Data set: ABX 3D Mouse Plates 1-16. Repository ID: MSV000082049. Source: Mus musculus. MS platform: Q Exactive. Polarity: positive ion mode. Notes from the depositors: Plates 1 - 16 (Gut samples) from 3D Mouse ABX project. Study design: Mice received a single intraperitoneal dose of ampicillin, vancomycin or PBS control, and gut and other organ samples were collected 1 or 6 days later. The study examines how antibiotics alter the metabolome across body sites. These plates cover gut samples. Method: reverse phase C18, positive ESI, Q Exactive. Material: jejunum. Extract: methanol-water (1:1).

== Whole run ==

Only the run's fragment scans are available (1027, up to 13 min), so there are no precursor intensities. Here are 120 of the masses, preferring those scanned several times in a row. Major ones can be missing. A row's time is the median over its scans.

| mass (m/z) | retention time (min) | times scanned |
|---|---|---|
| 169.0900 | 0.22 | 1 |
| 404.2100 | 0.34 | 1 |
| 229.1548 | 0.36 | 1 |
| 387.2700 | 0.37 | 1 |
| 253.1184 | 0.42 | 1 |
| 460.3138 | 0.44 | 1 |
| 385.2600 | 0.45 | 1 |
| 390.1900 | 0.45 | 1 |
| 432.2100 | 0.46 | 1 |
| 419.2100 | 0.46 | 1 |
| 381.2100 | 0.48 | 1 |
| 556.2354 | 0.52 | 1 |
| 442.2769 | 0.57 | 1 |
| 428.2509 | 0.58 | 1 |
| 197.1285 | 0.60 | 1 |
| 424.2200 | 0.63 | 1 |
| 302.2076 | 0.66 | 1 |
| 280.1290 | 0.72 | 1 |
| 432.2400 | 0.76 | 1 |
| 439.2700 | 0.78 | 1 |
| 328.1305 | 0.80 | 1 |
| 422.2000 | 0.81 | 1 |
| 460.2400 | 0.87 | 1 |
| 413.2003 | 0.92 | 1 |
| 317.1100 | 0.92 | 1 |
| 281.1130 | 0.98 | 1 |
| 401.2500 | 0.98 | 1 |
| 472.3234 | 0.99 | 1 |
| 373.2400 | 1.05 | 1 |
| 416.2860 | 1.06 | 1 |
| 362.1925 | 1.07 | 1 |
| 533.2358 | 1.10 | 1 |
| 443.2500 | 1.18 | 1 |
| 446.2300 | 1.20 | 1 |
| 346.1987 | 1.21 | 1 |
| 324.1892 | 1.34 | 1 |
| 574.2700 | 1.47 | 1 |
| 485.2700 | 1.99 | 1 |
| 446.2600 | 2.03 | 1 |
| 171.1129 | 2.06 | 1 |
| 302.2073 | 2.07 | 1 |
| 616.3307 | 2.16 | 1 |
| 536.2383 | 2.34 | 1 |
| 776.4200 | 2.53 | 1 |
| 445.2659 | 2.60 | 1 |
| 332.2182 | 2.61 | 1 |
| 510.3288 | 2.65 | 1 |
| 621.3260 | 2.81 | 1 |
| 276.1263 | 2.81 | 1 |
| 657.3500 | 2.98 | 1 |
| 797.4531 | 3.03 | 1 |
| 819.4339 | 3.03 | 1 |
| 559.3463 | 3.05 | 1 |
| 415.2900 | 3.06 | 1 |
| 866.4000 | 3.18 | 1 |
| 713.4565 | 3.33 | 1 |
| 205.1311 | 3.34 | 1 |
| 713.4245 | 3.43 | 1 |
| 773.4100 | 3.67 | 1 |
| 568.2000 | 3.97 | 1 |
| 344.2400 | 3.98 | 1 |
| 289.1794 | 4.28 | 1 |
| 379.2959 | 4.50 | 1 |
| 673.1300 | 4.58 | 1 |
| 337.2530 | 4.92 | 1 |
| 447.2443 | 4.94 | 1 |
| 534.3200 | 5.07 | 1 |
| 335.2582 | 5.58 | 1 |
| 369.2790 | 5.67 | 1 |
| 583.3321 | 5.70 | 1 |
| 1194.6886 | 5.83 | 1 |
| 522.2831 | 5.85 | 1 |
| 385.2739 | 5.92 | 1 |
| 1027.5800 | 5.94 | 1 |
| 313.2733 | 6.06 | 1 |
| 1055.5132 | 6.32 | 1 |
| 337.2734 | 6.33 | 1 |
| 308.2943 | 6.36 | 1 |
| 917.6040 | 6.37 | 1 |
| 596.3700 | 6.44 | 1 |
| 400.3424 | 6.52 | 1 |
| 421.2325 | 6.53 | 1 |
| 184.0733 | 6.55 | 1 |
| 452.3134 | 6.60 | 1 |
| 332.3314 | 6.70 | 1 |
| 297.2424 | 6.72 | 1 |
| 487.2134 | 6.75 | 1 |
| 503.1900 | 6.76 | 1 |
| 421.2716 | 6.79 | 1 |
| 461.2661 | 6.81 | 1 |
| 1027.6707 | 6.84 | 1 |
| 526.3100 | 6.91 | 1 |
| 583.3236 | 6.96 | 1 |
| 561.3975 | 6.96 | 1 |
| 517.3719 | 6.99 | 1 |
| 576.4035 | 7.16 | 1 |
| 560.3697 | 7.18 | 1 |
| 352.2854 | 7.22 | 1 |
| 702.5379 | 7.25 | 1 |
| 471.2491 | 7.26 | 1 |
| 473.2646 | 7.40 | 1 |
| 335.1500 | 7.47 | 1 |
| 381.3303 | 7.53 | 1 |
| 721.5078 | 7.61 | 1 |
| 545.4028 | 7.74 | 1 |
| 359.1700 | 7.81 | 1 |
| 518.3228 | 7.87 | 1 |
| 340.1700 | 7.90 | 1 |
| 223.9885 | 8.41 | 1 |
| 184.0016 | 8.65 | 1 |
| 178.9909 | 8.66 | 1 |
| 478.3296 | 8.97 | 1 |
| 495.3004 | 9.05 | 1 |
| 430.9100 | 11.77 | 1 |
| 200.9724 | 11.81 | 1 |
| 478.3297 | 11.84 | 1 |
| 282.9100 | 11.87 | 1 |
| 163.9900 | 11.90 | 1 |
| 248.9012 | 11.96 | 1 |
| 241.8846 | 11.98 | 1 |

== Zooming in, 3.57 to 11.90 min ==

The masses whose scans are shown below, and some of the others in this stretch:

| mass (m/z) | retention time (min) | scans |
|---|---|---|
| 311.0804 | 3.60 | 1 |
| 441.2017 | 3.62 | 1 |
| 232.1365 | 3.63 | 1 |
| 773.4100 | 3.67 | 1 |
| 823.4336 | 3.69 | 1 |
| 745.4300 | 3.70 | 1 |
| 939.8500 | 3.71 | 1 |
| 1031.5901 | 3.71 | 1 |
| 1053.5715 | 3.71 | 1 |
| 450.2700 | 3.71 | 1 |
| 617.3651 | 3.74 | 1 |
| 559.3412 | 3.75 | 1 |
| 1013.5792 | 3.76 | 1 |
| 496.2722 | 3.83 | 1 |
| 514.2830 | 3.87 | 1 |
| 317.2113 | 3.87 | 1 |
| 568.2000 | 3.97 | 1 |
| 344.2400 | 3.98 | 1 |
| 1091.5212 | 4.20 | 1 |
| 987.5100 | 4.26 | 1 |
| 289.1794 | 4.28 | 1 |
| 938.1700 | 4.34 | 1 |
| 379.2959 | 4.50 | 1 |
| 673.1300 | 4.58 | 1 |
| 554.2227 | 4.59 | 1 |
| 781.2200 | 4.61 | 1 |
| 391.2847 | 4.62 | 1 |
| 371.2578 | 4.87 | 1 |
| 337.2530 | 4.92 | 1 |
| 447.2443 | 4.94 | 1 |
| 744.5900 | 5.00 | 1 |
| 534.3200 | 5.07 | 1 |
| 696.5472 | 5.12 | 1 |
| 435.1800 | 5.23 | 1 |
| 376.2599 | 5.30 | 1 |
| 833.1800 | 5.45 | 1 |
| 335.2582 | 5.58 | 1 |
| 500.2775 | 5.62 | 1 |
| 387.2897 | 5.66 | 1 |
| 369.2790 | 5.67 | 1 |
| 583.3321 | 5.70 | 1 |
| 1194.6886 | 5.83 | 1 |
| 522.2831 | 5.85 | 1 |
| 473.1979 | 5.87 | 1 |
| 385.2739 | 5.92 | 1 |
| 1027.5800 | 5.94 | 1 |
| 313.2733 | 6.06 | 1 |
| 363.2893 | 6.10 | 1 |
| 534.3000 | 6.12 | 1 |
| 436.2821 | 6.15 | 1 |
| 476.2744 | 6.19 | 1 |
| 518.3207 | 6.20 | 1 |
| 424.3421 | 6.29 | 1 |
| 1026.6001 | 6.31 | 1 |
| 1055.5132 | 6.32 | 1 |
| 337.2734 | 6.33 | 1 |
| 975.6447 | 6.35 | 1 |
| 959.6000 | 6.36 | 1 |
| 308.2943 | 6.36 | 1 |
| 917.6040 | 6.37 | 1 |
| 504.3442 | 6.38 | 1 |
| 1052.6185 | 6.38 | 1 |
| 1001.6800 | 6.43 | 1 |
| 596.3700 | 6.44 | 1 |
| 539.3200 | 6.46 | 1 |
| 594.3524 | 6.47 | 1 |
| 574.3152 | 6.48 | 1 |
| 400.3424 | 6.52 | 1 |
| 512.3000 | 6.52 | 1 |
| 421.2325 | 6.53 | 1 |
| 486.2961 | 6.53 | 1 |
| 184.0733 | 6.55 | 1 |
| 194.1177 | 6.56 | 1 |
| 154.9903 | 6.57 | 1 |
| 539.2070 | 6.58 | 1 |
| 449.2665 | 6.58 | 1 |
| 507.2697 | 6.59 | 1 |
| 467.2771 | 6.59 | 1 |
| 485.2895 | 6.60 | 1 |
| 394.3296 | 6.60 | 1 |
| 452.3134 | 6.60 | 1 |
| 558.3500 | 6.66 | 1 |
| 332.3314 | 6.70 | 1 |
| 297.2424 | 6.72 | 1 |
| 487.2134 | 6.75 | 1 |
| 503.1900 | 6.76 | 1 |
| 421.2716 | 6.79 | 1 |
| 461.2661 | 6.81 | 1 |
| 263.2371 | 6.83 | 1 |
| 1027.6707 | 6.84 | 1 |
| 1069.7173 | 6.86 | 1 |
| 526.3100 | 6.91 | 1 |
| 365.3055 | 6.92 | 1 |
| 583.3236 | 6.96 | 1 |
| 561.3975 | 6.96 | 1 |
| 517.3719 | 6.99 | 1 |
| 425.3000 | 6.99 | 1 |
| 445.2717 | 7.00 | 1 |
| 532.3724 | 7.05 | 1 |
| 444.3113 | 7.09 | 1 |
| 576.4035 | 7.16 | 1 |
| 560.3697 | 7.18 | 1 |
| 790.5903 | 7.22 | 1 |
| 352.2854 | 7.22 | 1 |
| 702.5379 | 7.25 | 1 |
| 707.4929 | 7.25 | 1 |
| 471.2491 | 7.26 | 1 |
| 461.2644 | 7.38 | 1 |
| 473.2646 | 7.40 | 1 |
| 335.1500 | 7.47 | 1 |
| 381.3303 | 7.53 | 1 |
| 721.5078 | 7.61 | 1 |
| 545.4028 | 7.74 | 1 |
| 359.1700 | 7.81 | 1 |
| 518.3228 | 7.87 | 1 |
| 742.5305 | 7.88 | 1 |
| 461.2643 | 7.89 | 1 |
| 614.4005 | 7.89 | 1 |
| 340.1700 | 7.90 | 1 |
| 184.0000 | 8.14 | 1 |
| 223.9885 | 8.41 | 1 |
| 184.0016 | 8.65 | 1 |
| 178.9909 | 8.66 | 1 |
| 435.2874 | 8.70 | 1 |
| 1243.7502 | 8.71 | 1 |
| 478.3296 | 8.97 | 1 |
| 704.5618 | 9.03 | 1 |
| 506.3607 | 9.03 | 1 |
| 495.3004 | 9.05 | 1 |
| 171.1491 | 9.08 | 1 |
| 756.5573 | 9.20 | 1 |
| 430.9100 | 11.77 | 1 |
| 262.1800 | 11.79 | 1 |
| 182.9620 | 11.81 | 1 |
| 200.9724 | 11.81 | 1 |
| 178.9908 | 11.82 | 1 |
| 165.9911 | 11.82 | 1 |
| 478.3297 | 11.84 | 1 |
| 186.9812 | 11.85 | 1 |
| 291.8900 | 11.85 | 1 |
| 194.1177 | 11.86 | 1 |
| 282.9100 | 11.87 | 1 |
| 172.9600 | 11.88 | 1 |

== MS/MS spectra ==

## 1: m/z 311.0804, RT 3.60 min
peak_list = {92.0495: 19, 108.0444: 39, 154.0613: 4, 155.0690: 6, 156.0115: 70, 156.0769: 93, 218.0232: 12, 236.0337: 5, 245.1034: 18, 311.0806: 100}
Neutral formula C12H14N4O4S ([M+H]+); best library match Sulfadimethoxine, SMILES COc1cc(NS(=O)(=O)c2ccc(N)cc2)nc(OC)n1. The spectrum does not separate it from Sulfadoxine (COc1ncnc(NS(=O)(=O)c2ccc(N)cc2)c1OC).
Peaks: 311.0806 C12H15N4O4S+ precursor; 245.1034 C12H13N4O2+ loss of H2O2S; 218.0232 C6H8N3O4S+ loss of C6H7N; 156.0769 C6H10N3O2+ loss of C6H5NO2S; 156.0115 C6H6NO2S+ loss of C6H9N3O2; 154.0613 C6H8N3O2+ loss of C6H7NO2S; 108.0444 C6H6NO+; 92.0495 C6H6N+

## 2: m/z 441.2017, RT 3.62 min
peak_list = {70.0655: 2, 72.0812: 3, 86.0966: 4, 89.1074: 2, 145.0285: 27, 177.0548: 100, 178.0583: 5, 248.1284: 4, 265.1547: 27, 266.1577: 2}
[M+H]+ of Diferuloyl putrescine (C24H28N2O6); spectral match. COc1cc(C=CC(=O)NCCCCNC(=O)C=Cc2ccc(O)c(OC)c2)ccc1O.
Peaks: 265.1547 C14H21N2O3+ from *NCCCCNC(=O)C=Cc1ccc(O)c(OC)c1; 248.1284 C14H18NO3+ from *CCCCNC(=O)C=Cc1ccc(O)c(OC)c1; 177.0548 C10H9O3+ feruloyl acylium; 145.0285 C9H5O2+

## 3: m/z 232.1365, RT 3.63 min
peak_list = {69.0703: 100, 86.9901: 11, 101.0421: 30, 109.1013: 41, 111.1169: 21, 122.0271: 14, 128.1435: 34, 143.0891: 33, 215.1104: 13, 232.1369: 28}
Ion C11H22NO2S+, likely [M+H]+ of C11H21NO2S; structure open. Estimated probability 0.97.
Structure candidates for C11H21NO2S [M+H]+, most likely first: 2-heptan-3-yl-1,3-thiazolidine-4-carboxylic acid, CCCCC(CC)C1NC(C(=O)O)CS1: 0.29; 2-heptyl-1,3-thiazolidine-4-carboxylic acid, CCCCCCCC1NC(C(=O)O)CS1: 0.18; CCCCCC(C)C1NC(C(=O)O)CS1 (in silico): 0.03; not listed: 0.50
Peaks: 232.1369 C11H22NO2S+ precursor; 215.1104 C11H19O2S+ loss of NH3; 143.0891 C8H15S+ loss of C3H7NO2; 128.1435 C8H18N+ loss of C3H4O2S; 122.0271 C3H8NO2S+ loss of C8H14; 111.1169 C8H15+ loss of C3H7NO2S; 109.1013 C8H13+ loss of C3H9NO2S; 101.0421 C5H9S+ loss of C6H13NO2; 86.9901 C3H3OS+ loss of C8H19NO; 69.0703 C5H9+ loss of C6H13NO2S

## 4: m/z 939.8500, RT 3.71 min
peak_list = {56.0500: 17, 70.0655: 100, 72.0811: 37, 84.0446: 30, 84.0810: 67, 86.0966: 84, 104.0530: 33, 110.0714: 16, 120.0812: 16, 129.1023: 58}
Fragments with one fitting formula: 120.0812 C8H10N+, 110.0714 C5H8N3+, 86.0966 C5H12N+, 84.0810 C5H10N+, 84.0446 C4H6NO+, 72.0811 C4H10N+, 70.0655 C4H8N+, 56.0500 C3H6N+. Often a marker: 120.0812 (phenylalanine immonium), 110.0714 (histidine immonium), 86.0966 (leucine or isoleucine immonium); isomers are possible. No formula scored well. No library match.

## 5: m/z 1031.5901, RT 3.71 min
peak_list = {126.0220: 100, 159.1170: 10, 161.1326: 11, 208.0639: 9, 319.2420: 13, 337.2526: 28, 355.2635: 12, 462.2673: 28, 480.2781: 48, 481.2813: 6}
Composition C52H91N2O14S2+; not identified further. Estimated probability 1.00.
Peaks: 462.2673 C26H40NO4S+; 355.2635 C24H35O2+; 208.0639 C7H14NO4S+; 161.1326 C12H17+; 159.1170 C12H15+; 126.0220 C2H8NO3S+

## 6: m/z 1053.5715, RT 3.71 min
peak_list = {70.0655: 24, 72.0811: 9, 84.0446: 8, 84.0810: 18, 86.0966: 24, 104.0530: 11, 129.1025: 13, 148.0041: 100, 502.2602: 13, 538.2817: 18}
Composition C52H90N2NaO14S2+; not identified further. Estimated probability 1.00.
Structure candidates for C26H45NO7S [2M+Na]+, most likely first: taurohyocholic acid, CC(CCC(=O)NCCS(=O)(=O)O)C1CCC2C3C(O)C(O)C4CC(O)CCC4(C)C3CCC12C: 0.13; Taurocholic acid, CC(CCC(=O)NCCS(=O)(=O)O)C1CCC2C3C(O)CC4CC(O)CCC4(C)C3CC(O)C12C: 0.07; not listed: 0.80
Peaks: 104.0530 C4H10NS+; 86.0966 C5H12N+; 84.0810 C5H10N+; 84.0446 C4H6NO+; 72.0811 C4H10N+; 70.0655 C4H8N+

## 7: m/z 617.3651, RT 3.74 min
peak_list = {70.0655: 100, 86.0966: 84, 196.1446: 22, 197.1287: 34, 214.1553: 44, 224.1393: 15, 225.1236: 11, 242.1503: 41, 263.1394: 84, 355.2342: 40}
Ion C31H49N6O7+, likely [M+H]+ of C31H48N6O7; structure open. Estimated probability 0.93.
Peaks: 355.2342 C17H31N4O4+; 263.1394 C14H19N2O3+; 242.1503 C11H20N3O3+; 225.1236 C11H17N2O3+; 224.1393 C11H18N3O2+; 214.1553 C10H20N3O2+; 197.1287 C10H17N2O2+; 196.1446 C10H18N3O+; 86.0966 C5H12N+; 70.0655 C4H8N+

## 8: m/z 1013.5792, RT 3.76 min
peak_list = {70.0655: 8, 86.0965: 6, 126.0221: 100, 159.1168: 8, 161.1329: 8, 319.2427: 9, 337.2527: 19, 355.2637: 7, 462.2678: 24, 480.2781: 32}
Composition C52H89N2O13S2+; not identified further. This ion alone may not settle the call. Estimated probability 0.98.
Peaks: 462.2678 C26H40NO4S+; 355.2637 C24H35O2+; 161.1329 C12H17+; 159.1168 C12H15+; 126.0221 C2H8NO3S+; 86.0965 C5H12N+; 70.0655 C4H8N+

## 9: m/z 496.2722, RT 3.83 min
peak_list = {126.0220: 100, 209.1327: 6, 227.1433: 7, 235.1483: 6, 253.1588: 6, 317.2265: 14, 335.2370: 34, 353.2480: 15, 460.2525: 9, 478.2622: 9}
Ion C26H42NO6S+, likely [M+H]+ of C26H41NO6S; structure open. Estimated probability 0.84. Class: Steroids and steroid derivatives.
Peaks: 478.2622 C26H40NO5S+ loss of H2O; 460.2525 C26H38NO4S+ loss of 2 H2O; 353.2480 C24H33O2+; 335.2370 C24H31O+; 317.2265 C24H29+; 253.1588 C18H21O+; 235.1483 C18H19+; 227.1433 C16H19O+; 209.1327 C16H17+; 126.0220 C2H8NO3S+

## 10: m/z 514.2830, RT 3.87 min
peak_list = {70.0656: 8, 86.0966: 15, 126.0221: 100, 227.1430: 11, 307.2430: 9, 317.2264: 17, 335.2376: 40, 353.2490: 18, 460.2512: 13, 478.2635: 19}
Ion C26H44NO7S+, likely [M+H]+ of C26H43NO7S; structure open. Estimated probability 0.86.
Structure candidates for C26H43NO7S [M+H]+, most likely first: 7-oxo-taurodeoxycholate, CC(CCC(=O)NCCS(=O)(=O)O)C1CCC2C3C(=O)CC4CC(O)CCC4(C)C3CC(O)C12C: 0.20; CC(CCC(=O)NCCS(=O)(=O)O)C1CCC2C3C(=O)C(O)C4CC(O)CCC4(C)C3CCC12C (in silico): 0.04; not listed: 0.76
Peaks: 478.2635 C26H40NO5S+ loss of 2 H2O; 460.2512 C26H38NO4S+ loss of 3 H2O; 353.2490 C24H33O2+; 335.2376 C24H31O+; 317.2264 C24H29+; 307.2430 C23H31+; 227.1430 C16H19O+; 126.0221 C2H8NO3S+; 86.0966 C5H12N+; 70.0656 C4H8N+

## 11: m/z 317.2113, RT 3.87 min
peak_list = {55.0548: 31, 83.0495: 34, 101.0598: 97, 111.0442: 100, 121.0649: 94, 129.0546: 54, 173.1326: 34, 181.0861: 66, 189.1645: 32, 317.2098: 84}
Composition C20H29O3+; not identified further. Estimated probability 1.00.
Peaks: 317.2098 C20H29O3+ precursor; 189.1645 C14H21+ loss of C6H8O3; 181.0861 C10H13O3+ loss of C10H16; 173.1326 C13H17+ loss of C7H12O3; 129.0546 C6H9O3+ loss of C14H20; 121.0649 C8H9O+ loss of C12H20O2; 111.0442 C6H7O2+; 101.0598 C5H9O2+; 83.0495 C5H7O+; 55.0548 C4H7+

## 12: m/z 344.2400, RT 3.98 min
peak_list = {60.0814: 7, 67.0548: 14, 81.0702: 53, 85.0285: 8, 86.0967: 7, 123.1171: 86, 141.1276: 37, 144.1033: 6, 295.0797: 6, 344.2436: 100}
Fragments with one fitting formula: 141.1276 C9H17O+, 123.1171 C9H15+, 86.0967 C5H12N+, 85.0285 C4H5O2+, 81.0702 C6H9+, 67.0548 C5H7+, 60.0814 C3H10N+. No formula scored well. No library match.

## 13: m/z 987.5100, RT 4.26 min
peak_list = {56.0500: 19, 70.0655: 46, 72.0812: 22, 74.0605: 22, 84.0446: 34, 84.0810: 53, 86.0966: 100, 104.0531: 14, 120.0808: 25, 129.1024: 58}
Tentative composition C52H79N2O12S2+. This ion alone may not settle the call. Estimated probability 0.70.
Peaks: 120.0808 C8H10N+; 104.0531 C4H10NS+; 86.0966 C5H12N+; 84.0810 C5H10N+; 84.0446 C4H6NO+; 74.0605 C3H8NO+; 72.0812 C4H10N+; 70.0655 C4H8N+; 56.0500 C3H6N+

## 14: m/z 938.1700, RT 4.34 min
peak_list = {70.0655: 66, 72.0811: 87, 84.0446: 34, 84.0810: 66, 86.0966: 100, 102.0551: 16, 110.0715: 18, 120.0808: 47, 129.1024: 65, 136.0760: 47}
Fragments with one fitting formula: 136.0760 C8H10NO+, 120.0808 C8H10N+, 110.0715 C5H8N3+, 102.0551 C4H8NO2+, 86.0966 C5H12N+, 84.0810 C5H10N+, 84.0446 C4H6NO+, 72.0811 C4H10N+, 70.0655 C4H8N+. Often a marker: 136.0760 (tyrosine immonium), 120.0808 (phenylalanine immonium), 110.0715 (histidine immonium); isomers are possible. No formula scored well. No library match.

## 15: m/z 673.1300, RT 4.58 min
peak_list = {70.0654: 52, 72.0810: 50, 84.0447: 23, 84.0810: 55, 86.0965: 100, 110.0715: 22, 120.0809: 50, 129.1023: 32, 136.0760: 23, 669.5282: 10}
Fragments with one fitting formula: 136.0760 C8H10NO+, 120.0809 C8H10N+, 110.0715 C5H8N3+, 86.0965 C5H12N+, 84.0810 C5H10N+, 84.0447 C4H6NO+, 72.0810 C4H10N+, 70.0654 C4H8N+. Often a marker: 136.0760 (tyrosine immonium), 120.0809 (phenylalanine immonium), 110.0715 (histidine immonium); isomers are possible. No formula scored well. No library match.

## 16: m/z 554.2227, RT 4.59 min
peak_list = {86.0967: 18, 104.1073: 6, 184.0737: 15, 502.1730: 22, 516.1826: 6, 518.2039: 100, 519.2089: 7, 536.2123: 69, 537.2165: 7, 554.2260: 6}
C26H36NO12+ fits the precursor's mass; [M+H]+ of C26H35NO12. Structure not assigned.
Peaks: 554.2260 C26H36NO12+ precursor; 536.2123 C26H34NO11+ loss of H2O; 518.2039 C26H32NO10+ loss of 2 H2O; 502.1730 C25H28NO10+; 104.1073 C5H14NO+; 86.0967 C5H12N+

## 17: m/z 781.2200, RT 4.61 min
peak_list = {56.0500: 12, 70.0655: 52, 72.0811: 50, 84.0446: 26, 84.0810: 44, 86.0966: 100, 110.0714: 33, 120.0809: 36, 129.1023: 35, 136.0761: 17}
Fragments with one fitting formula: 136.0761 C8H10NO+, 120.0809 C8H10N+, 110.0714 C5H8N3+, 86.0966 C5H12N+, 84.0810 C5H10N+, 84.0446 C4H6NO+, 72.0811 C4H10N+, 70.0655 C4H8N+, 56.0500 C3H6N+. Often a marker: 136.0761 (tyrosine immonium), 120.0809 (phenylalanine immonium), 110.0714 (histidine immonium); isomers are possible. No formula scored well. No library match.

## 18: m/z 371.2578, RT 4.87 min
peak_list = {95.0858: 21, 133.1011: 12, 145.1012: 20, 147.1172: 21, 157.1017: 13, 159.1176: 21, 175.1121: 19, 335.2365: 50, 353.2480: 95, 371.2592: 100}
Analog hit: Deoxycholic acid | CC(CCC(=O)O)C1CCC2C3CCC4CC(O)CCC4(C)C3CC(O)C12C | [M+H-H2O]+ | delta -4.0313 | -H4. That gives C24H35O3+. The formula is firmer than the structure.
Peaks: 371.2592 C24H35O3+ precursor; 353.2480 C24H33O2+ loss of H2O; 335.2365 C24H31O+ loss of 2 H2O; 159.1176 C12H15+; 157.1017 C12H13+; 147.1172 C11H15+; 145.1012 C11H13+; 133.1011 C10H13+; 95.0858 C7H11+

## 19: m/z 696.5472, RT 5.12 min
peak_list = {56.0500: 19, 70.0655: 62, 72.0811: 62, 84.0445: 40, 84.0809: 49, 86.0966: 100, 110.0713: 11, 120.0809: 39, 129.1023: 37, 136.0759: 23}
Fragments with one fitting formula: 136.0759 C8H10NO+, 120.0809 C8H10N+, 110.0713 C5H8N3+, 86.0966 C5H12N+, 84.0809 C5H10N+, 84.0445 C4H6NO+, 72.0811 C4H10N+, 70.0655 C4H8N+, 56.0500 C3H6N+. Often a marker: 136.0759 (tyrosine immonium), 120.0809 (phenylalanine immonium), 86.0966 (leucine or isoleucine immonium); isomers are possible. Formula candidates: C46H70N3O2+, score 0.26. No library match.

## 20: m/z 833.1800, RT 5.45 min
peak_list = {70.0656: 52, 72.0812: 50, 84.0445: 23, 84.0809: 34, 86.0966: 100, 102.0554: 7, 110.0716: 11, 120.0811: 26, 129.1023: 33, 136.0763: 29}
Fragments with one fitting formula: 136.0763 C8H10NO+, 120.0811 C8H10N+, 110.0716 C5H8N3+, 102.0554 C4H8NO2+, 86.0966 C5H12N+, 84.0809 C5H10N+, 84.0445 C4H6NO+, 72.0812 C4H10N+, 70.0656 C4H8N+. Often a marker: 136.0763 (tyrosine immonium), 120.0811 (phenylalanine immonium), 86.0966 (leucine or isoleucine immonium); isomers are possible. No formula scored well. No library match.

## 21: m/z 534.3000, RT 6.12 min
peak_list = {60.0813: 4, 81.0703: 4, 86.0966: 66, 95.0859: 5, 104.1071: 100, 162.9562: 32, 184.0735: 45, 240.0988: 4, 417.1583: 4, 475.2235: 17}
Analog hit: LPC 16:0 | [M+Na]+ | delta +15.9772 | +S -O. Likely C24H50NO6PS, observed as [M+Na]+. The formula is firmer than the structure.
Peaks: 104.1071 C5H14NO+; 95.0859 C7H11+; 86.0966 C5H12N+; 81.0703 C6H9+; 60.0813 C3H10N+

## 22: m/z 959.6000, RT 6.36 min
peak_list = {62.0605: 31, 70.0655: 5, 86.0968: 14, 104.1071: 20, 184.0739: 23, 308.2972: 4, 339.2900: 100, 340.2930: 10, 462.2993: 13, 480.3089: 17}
Fragments with one fitting formula: 104.1071 C5H14NO+, 86.0968 C5H12N+, 62.0605 C2H8NO+. Often a marker: 104.1071 (choline); isomers are possible. No formula scored well. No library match.

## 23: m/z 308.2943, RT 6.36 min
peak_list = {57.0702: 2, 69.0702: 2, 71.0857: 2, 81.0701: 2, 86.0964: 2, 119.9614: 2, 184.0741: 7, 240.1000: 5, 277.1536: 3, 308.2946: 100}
Fragments with one fitting formula: 86.0964 C5H12N+, 81.0701 C6H9+, 71.0857 C5H11+, 69.0702 C5H9+, 57.0702 C4H9+. No formula scored well. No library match.

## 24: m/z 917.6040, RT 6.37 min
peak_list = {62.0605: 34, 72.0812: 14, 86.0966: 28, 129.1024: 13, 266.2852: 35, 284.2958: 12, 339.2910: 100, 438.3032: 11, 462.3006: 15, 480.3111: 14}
Fragments with one fitting formula: 86.0966 C5H12N+, 72.0812 C4H10N+, 62.0605 C2H8NO+. Often a marker: 86.0966 (leucine or isoleucine immonium); isomers are possible. No formula scored well. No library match.

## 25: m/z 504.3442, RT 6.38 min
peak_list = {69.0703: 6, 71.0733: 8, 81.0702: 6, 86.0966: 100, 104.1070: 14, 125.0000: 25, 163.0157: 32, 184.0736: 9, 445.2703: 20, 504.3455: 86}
Tentative composition C26H51NO6P+. Estimated probability 0.84.
Peaks: 504.3455 C26H51NO6P+ precursor; 445.2703 C23H42O6P+ loss of C3H9N; 184.0736 C5H15NO4P+; 163.0157 C5H8O4P+; 125.0000 C2H6O4P+; 104.1070 C5H14NO+; 86.0966 C5H12N+; 81.0702 C6H9+; 69.0703 C5H9+

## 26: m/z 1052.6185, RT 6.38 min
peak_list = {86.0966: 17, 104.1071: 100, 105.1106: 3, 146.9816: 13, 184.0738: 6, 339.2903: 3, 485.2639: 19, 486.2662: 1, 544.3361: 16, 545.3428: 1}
Fragments with one fitting formula: 104.1071 C5H14NO+, 86.0966 C5H12N+. Often a marker: 104.1071 (choline); isomers are possible. No formula scored well. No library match.

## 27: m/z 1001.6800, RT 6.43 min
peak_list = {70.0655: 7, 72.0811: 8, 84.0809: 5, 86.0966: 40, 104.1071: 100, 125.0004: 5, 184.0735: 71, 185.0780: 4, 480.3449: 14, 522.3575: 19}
Fragments with one fitting formula: 104.1071 C5H14NO+, 86.0966 C5H12N+, 72.0811 C4H10N+, 70.0655 C4H8N+. Often a marker: 104.1071 (choline); isomers are possible. No formula scored well. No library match.

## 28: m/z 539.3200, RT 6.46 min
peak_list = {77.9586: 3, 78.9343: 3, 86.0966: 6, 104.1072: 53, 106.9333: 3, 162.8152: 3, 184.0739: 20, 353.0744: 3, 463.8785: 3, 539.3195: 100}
Fragments with one fitting formula: 104.1072 C5H14NO+, 86.0966 C5H12N+. Often a marker: 104.1072 (choline); isomers are possible. No formula scored well. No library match.

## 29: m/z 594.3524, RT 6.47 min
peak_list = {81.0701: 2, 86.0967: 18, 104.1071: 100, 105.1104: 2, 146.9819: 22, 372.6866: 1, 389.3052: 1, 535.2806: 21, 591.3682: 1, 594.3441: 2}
A weak lead: LPC 22:4, C30H54NO7P, [M+Na]+. Estimated probability 0.62.
Peaks: 535.2806 C27H45NaO7P+ loss of C3H9N; 146.9819 C2H5NaO4P+; 104.1071 C5H14NO+; 86.0967 C5H12N+

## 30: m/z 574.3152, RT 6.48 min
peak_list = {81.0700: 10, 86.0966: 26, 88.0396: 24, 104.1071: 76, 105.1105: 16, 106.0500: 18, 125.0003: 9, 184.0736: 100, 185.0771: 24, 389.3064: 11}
Likely the lipid LPS 22:4 (C28H48NO9P, [M+H]+). Estimated probability 0.72.
Peaks: 389.3064 C25H41O3+ loss of C3H8NO6P; 184.0736 C5H15NO4P+; 125.0003 C2H6O4P+; 106.0500 C3H8NO3+; 104.1071 C5H14NO+; 88.0396 C3H6NO2+; 86.0966 C5H12N+; 81.0700 C6H9+

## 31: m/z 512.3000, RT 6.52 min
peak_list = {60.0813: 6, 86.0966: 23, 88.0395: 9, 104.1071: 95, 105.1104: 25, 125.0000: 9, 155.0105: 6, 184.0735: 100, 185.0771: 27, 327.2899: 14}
A weak lead: LPS 17:0, C23H46NO9P, [M+H]+. Estimated probability 0.62.
Peaks: 327.2899 C20H39O3+ loss of C3H8NO6P; 184.0735 C5H15NO4P+; 155.0105 C3H8O5P+; 125.0000 C2H6O4P+; 104.1071 C5H14NO+; 88.0395 C3H6NO2+; 86.0966 C5H12N+; 60.0813 C3H10N+

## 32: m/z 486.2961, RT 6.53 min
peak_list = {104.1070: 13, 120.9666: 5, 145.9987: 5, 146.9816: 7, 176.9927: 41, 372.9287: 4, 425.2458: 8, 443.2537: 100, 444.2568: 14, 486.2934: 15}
Likely the lipid LPE O-18:2 (C23H46NO6P, [M+Na]+). Estimated probability 0.89.
Peaks: 486.2934 C23H46NNaO6P+ precursor; 443.2537 C21H41NaO6P+ loss of C2H5N; 176.9927 C3H7NaO5P+; 146.9816 C2H5NaO4P+; 145.9987 C2H6NNaO3P+; 104.1070 C5H14NO+

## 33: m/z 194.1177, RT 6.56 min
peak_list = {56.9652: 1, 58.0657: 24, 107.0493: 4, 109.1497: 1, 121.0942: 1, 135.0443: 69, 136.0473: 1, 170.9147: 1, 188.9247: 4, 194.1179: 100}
Tentatively (4-carboxyphenyl)methyl-trimethylazanium, C[N+](C)(C)Cc1ccc(C(=O)O)cc1 (C11H16NO2, [M]+). Estimated probability 0.58.
Structure candidates for C11H16NO2 [M]+, most likely first: (4-carboxyphenyl)methyl-trimethylazanium, C[N+](C)(C)Cc1ccc(C(=O)O)cc1: 0.58; (3-carboxyphenyl)methyl-trimethylazanium, C[N+](C)(C)Cc1cccc(C(=O)O)c1: 0.06; not listed: 0.36
Peaks: 194.1179 C11H16NO2+ precursor; 135.0443 C8H7O2+ loss of C3H9N; 107.0493 C7H7O+ loss of C4H9NO; 58.0657 C3H8N+ loss of C8H8O2

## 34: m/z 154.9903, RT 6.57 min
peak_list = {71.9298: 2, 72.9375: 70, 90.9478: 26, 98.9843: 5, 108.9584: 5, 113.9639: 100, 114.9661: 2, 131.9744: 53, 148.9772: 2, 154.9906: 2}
Likely inorganic or metal-containing ion. Estimated probability 0.80.

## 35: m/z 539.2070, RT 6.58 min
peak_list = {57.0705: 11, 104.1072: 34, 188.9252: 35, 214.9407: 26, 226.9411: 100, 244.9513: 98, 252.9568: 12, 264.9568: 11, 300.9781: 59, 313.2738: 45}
Fragments with one fitting formula: 104.1072 C5H14NO+, 57.0705 C4H9+. Often a marker: 104.1072 (choline); isomers are possible. No formula scored well. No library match.

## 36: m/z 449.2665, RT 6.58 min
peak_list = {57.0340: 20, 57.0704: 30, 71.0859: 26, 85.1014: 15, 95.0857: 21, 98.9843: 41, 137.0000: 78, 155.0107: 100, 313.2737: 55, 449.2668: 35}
Ion C22H42O7P+, likely [M+H]+ of C22H41O7P; structure open. This ion alone may not settle the call. Estimated probability 0.80.
Peaks: 449.2668 C22H42O7P+ precursor; 313.2737 C19H37O3+ loss of C3H5O4P; 155.0107 C3H8O5P+; 137.0000 C3H6O4P+; 98.9843 H4O4P+; 95.0857 C7H11+; 85.1014 C6H13+; 71.0859 C5H11+; 57.0704 C4H9+; 57.0340 C3H5O+

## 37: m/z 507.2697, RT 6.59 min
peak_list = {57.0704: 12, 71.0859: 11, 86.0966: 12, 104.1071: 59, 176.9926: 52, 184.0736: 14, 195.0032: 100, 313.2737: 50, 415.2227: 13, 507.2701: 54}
Fragments with one fitting formula: 104.1071 C5H14NO+, 86.0966 C5H12N+, 71.0859 C5H11+, 57.0704 C4H9+. Often a marker: 104.1071 (choline); isomers are possible. No formula scored well. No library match.

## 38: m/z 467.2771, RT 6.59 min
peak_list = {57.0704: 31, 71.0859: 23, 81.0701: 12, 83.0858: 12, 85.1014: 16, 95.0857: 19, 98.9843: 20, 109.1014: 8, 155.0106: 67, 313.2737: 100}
Tentative composition C22H44O8P+. Estimated probability 0.68.
Peaks: 313.2737 C19H37O3+ loss of C3H7O5P; 155.0106 C3H8O5P+; 109.1014 C8H13+; 98.9843 H4O4P+; 95.0857 C7H11+; 85.1014 C6H13+; 83.0858 C6H11+; 81.0701 C6H9+; 71.0859 C5H11+; 57.0704 C4H9+

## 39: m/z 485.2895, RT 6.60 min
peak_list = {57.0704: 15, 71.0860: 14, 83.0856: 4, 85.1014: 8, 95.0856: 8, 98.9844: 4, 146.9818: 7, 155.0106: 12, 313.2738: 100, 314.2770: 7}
A weak lead: LPG 16:0, C22H45O9P, [M+H]+. Estimated probability 0.66.
Peaks: 313.2738 C19H37O3+ loss of C3H9O6P; 155.0106 C3H8O5P+; 98.9844 H4O4P+; 95.0856 C7H11+; 85.1014 C6H13+; 83.0856 C6H11+; 71.0860 C5H11+; 57.0704 C4H9+

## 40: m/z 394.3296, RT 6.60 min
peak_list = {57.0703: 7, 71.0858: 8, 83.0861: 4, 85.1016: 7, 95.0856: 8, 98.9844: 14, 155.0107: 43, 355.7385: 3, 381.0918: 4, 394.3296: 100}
Fragments with one fitting formula: 95.0856 C7H11+, 85.1016 C6H13+, 83.0861 C6H11+, 71.0858 C5H11+, 57.0703 C4H9+. No formula scored well. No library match.

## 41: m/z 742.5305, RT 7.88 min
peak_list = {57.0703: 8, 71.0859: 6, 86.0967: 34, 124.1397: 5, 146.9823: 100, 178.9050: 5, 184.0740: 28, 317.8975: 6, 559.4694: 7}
Tentative composition C41H75NO8P+. What was isolated is the M+2 isotope of that ion.

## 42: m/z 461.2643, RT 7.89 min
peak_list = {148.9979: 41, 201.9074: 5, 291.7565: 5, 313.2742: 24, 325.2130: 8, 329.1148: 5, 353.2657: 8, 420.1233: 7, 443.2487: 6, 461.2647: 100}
Ion C21H43NaO7P+, likely [M+Na]+ of C21H43O7P; structure open. Estimated probability 0.94.
Structure candidates for C21H43O7P [M+Na]+, most likely first: CCCCCCCCCCCCCCCC(=O)OCC(O)COP(=O)(OC)OC: 0.46; CCCCCCCCCCCCCCCC(=O)OCC(O)COP(=O)(O)OCC: 0.20; not listed: 0.34
Peaks: 461.2647 C21H43NaO7P+ precursor; 353.2657 C19H38NaO4+ loss of C2H5O3P; 313.2742 C19H37O3+ loss of C2H6NaO4P; 148.9979 C2H7NaO4P+

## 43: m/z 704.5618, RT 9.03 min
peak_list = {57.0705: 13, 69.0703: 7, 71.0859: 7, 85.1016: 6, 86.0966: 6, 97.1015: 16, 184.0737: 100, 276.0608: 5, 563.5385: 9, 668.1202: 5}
Tentative composition C39H79NO7P+. Estimated probability 0.79. Class: Glycerophospholipids.
Peaks: 563.5385 C37H71O3+ loss of C2H8NO4P; 184.0737 C5H15NO4P+; 97.1015 C7H13+; 86.0966 C5H12N+; 85.1016 C6H13+; 71.0859 C5H11+; 69.0703 C5H9+; 57.0705 C4H9+

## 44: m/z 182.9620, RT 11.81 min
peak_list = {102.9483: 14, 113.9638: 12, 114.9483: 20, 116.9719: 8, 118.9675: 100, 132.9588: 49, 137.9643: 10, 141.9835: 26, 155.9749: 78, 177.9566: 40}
Likely inorganic or metal-containing ion. Estimated probability 0.80.

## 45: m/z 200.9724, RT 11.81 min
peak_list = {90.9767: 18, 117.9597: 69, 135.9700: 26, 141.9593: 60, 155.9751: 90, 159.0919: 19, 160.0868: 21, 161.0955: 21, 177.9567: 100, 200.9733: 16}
Likely inorganic or metal-containing ion. Estimated probability 0.80.

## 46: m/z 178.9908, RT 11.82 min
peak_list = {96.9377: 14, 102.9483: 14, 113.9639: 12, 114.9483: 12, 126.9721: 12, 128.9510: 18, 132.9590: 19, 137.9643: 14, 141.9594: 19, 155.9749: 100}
Likely inorganic or metal-containing ion. Estimated probability 0.80.

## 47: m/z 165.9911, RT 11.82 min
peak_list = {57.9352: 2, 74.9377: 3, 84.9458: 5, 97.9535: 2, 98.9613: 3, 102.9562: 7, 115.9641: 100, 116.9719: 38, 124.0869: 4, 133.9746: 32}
Likely inorganic or metal-containing ion. Estimated probability 0.80.

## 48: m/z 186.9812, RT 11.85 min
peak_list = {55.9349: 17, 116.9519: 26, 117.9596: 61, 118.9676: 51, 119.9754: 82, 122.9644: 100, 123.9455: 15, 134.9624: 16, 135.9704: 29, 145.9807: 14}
Likely inorganic or metal-containing ion. Estimated probability 0.80.

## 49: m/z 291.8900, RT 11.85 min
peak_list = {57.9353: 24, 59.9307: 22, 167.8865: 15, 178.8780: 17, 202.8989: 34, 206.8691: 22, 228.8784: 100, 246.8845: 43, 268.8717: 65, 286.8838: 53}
Likely inorganic or metal-containing ion. Estimated probability 0.80.

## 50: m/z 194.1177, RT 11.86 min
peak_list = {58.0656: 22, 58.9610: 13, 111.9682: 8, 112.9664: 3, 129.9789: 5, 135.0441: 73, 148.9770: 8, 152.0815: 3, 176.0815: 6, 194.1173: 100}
Ion C11H16NO2+, likely [M+H]+ of C11H15NO2; structure open. A better scan would help confirm this. Estimated probability 0.76.
Peaks: 194.1173 C11H16NO2+ precursor; 135.0441 C8H7O2+ loss of C3H9N; 58.0656 C3H8N+ loss of C8H8O2

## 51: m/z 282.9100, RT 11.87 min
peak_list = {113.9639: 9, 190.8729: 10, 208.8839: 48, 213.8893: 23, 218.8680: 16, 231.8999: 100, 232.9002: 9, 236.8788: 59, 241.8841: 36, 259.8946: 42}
Likely inorganic or metal-containing ion. Estimated probability 0.80.

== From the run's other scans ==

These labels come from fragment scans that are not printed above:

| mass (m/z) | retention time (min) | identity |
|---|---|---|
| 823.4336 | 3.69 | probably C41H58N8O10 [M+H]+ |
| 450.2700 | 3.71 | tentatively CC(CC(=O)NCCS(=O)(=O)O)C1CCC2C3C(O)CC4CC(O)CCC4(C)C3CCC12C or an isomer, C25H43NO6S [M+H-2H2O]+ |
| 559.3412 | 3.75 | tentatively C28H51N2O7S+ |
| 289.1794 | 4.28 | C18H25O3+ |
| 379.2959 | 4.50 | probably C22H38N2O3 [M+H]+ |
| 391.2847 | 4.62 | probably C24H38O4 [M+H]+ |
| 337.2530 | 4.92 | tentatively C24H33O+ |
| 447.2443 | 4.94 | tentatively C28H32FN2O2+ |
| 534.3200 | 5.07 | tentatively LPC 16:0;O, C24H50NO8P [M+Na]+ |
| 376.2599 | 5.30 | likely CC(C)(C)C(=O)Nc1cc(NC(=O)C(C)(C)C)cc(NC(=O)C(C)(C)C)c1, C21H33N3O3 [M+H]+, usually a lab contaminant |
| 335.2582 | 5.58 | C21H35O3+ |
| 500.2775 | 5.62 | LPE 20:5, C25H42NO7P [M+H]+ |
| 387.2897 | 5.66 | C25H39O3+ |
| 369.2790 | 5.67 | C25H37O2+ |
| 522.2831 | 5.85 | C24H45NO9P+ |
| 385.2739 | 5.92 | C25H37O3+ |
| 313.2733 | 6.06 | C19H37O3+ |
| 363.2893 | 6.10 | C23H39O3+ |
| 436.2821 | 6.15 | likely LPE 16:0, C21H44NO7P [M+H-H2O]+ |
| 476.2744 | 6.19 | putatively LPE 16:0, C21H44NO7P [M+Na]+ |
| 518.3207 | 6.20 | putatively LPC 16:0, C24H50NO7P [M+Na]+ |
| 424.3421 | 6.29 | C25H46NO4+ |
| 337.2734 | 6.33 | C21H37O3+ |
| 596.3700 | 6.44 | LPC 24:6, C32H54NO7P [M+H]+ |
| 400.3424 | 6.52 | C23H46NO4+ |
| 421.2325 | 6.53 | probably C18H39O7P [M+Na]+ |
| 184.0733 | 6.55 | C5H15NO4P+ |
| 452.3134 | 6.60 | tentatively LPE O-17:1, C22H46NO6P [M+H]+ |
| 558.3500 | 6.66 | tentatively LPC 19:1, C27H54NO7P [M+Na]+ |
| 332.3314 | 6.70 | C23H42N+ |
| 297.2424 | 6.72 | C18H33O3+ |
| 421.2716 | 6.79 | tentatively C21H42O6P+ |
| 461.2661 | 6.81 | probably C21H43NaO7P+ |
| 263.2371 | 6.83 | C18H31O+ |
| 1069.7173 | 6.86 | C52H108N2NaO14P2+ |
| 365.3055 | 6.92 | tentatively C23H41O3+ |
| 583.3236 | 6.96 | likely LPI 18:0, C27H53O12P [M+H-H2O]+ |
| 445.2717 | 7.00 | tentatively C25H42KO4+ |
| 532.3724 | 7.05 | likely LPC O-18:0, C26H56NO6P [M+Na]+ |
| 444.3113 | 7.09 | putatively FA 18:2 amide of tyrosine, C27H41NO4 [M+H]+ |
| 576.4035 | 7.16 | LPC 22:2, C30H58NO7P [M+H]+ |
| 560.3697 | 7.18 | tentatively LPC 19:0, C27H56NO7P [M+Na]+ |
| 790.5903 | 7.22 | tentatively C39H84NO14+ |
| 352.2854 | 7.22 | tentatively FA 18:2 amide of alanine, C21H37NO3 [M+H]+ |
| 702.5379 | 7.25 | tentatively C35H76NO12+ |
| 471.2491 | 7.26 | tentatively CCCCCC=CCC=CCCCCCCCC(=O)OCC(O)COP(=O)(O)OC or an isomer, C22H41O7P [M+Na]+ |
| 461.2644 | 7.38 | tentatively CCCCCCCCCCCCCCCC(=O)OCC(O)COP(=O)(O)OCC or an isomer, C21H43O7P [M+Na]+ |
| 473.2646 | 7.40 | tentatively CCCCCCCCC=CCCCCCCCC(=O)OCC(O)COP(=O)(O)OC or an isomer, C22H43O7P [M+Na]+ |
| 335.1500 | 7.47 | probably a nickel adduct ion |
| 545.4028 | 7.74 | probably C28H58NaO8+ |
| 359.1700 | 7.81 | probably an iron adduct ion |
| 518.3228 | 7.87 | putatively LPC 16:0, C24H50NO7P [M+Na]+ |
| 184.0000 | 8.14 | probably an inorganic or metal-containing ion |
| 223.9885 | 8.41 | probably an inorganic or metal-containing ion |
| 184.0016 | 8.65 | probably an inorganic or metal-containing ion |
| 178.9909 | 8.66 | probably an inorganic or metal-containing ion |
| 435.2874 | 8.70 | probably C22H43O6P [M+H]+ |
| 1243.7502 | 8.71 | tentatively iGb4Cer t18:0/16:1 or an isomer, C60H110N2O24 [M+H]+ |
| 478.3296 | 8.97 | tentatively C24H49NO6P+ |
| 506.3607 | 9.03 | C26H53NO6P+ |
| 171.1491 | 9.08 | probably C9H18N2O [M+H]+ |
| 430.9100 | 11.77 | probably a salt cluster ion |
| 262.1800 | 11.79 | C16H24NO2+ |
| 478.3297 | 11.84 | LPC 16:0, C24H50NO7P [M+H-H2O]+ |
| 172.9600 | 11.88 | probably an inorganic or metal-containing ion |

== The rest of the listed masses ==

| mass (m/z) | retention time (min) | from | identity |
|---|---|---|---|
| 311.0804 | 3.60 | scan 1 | putatively Sulfadimethoxine or an isomer, C12H14N4O4S [M+H]+, often an added standard |
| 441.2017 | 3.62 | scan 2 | putatively Diferuloyl putrescine, C24H28N2O6 [M+H]+ |
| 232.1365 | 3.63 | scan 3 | probably C11H21NO2S [M+H]+ |
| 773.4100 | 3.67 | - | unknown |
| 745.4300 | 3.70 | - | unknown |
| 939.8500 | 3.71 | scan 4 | unknown |
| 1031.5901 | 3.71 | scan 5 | C52H91N2O14S2+ |
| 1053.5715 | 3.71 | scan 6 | C52H90N2NaO14S2+ |
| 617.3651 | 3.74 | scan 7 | probably C31H48N6O7 [M+H]+ |
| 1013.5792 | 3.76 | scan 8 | probably C52H89N2O13S2+ |
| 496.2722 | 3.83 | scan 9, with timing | probably [M+H-H2O]+ of the molecule that gives 514.2830 (C26H43NO7S) |
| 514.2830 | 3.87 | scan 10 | probably C26H43NO7S [M+H]+ |
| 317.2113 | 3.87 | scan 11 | C20H29O3+ |
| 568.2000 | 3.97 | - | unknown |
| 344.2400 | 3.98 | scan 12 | unknown |
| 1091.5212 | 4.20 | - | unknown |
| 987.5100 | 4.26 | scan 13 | tentatively C52H79N2O12S2+ |
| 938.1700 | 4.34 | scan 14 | unknown |
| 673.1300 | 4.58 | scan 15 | unknown |
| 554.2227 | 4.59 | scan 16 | probably C26H35NO12 [M+H]+ |
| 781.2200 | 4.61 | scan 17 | unknown |
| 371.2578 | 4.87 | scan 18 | C24H35O3+ |
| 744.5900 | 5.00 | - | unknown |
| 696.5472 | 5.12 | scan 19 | unknown |
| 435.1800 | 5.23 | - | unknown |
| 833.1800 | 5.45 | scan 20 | unknown |
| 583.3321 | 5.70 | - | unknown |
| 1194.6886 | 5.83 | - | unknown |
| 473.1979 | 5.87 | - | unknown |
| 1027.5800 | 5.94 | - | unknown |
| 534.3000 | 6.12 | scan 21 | probably C24H50NO6PS [M+Na]+ |
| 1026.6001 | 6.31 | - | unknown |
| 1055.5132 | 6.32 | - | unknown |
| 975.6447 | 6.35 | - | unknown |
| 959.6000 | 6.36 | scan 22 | unknown |
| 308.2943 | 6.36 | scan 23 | unknown |
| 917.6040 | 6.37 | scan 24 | unknown |
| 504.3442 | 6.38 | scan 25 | tentatively C26H51NO6P+ |
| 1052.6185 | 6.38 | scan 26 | unknown |
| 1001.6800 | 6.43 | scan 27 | unknown |
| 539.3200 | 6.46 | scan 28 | unknown |
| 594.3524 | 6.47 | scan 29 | tentatively LPC 22:4, C30H54NO7P [M+Na]+ |
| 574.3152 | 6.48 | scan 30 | likely LPS 22:4, C28H48NO9P [M+H]+ |
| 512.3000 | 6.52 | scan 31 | tentatively LPS 17:0, C23H46NO9P [M+H]+ |
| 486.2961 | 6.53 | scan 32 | likely LPE O-18:2, C23H46NO6P [M+Na]+ |
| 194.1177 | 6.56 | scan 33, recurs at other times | tentatively (4-carboxyphenyl)methyl-trimethylazanium, C11H16NO2 [M]+, usually a lab contaminant (perhaps background, or a peak's tail) |
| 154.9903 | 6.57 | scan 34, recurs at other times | probably an inorganic or metal-containing ion (perhaps background, or a peak's tail) |
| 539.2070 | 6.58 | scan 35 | unknown |
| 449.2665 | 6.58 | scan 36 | probably C22H41O7P [M+H]+ |
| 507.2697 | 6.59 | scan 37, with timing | probably [M+Na]+ of the molecule that gives 485.2895 (tentatively LPG 16:0) |
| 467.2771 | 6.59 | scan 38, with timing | probably [M+H-H2O]+ of the molecule that gives 485.2895 (tentatively LPG 16:0) |
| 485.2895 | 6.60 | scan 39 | tentatively LPG 16:0, C22H45O9P [M+H]+ |
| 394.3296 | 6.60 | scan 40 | unknown |
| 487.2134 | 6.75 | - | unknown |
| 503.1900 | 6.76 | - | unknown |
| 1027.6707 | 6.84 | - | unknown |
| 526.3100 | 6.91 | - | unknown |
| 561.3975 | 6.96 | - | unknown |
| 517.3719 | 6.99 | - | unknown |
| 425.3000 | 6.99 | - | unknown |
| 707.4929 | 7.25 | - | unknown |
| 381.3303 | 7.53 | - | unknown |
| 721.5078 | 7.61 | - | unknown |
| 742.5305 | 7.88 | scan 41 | perhaps an isotope peak of C41H75NO8P+ |
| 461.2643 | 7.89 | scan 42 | probably C21H43O7P [M+Na]+ |
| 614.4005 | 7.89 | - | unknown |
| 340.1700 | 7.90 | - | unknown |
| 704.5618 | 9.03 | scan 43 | tentatively C39H79NO7P+ |
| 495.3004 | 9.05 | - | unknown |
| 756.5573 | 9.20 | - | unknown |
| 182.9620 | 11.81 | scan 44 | probably an inorganic or metal-containing ion |
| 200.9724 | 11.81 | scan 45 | probably an inorganic or metal-containing ion |
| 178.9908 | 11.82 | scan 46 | probably an inorganic or metal-containing ion |
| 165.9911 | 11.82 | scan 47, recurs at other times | probably an inorganic or metal-containing ion (perhaps background, or a peak's tail) |
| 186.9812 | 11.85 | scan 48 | probably an inorganic or metal-containing ion |
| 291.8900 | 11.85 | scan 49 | probably an inorganic or metal-containing ion |
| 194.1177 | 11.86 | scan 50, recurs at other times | probably C11H15NO2 [M+H]+ (perhaps background, or a peak's tail) |
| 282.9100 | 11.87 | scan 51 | probably an inorganic or metal-containing ion |

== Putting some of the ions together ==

- At 3.87 min, 2 masses probably come from one molecule, C26H43NO7S: 514.2830 [M+H]+ and 496.2722 [M+H-H2O]+.
- At 6.60 min, 3 masses probably come from one molecule, tentatively LPG 16:0 (C22H45O9P): 485.2895 [M+H]+, 507.2697 [M+Na]+ and 467.2771 [M+H-H2O]+.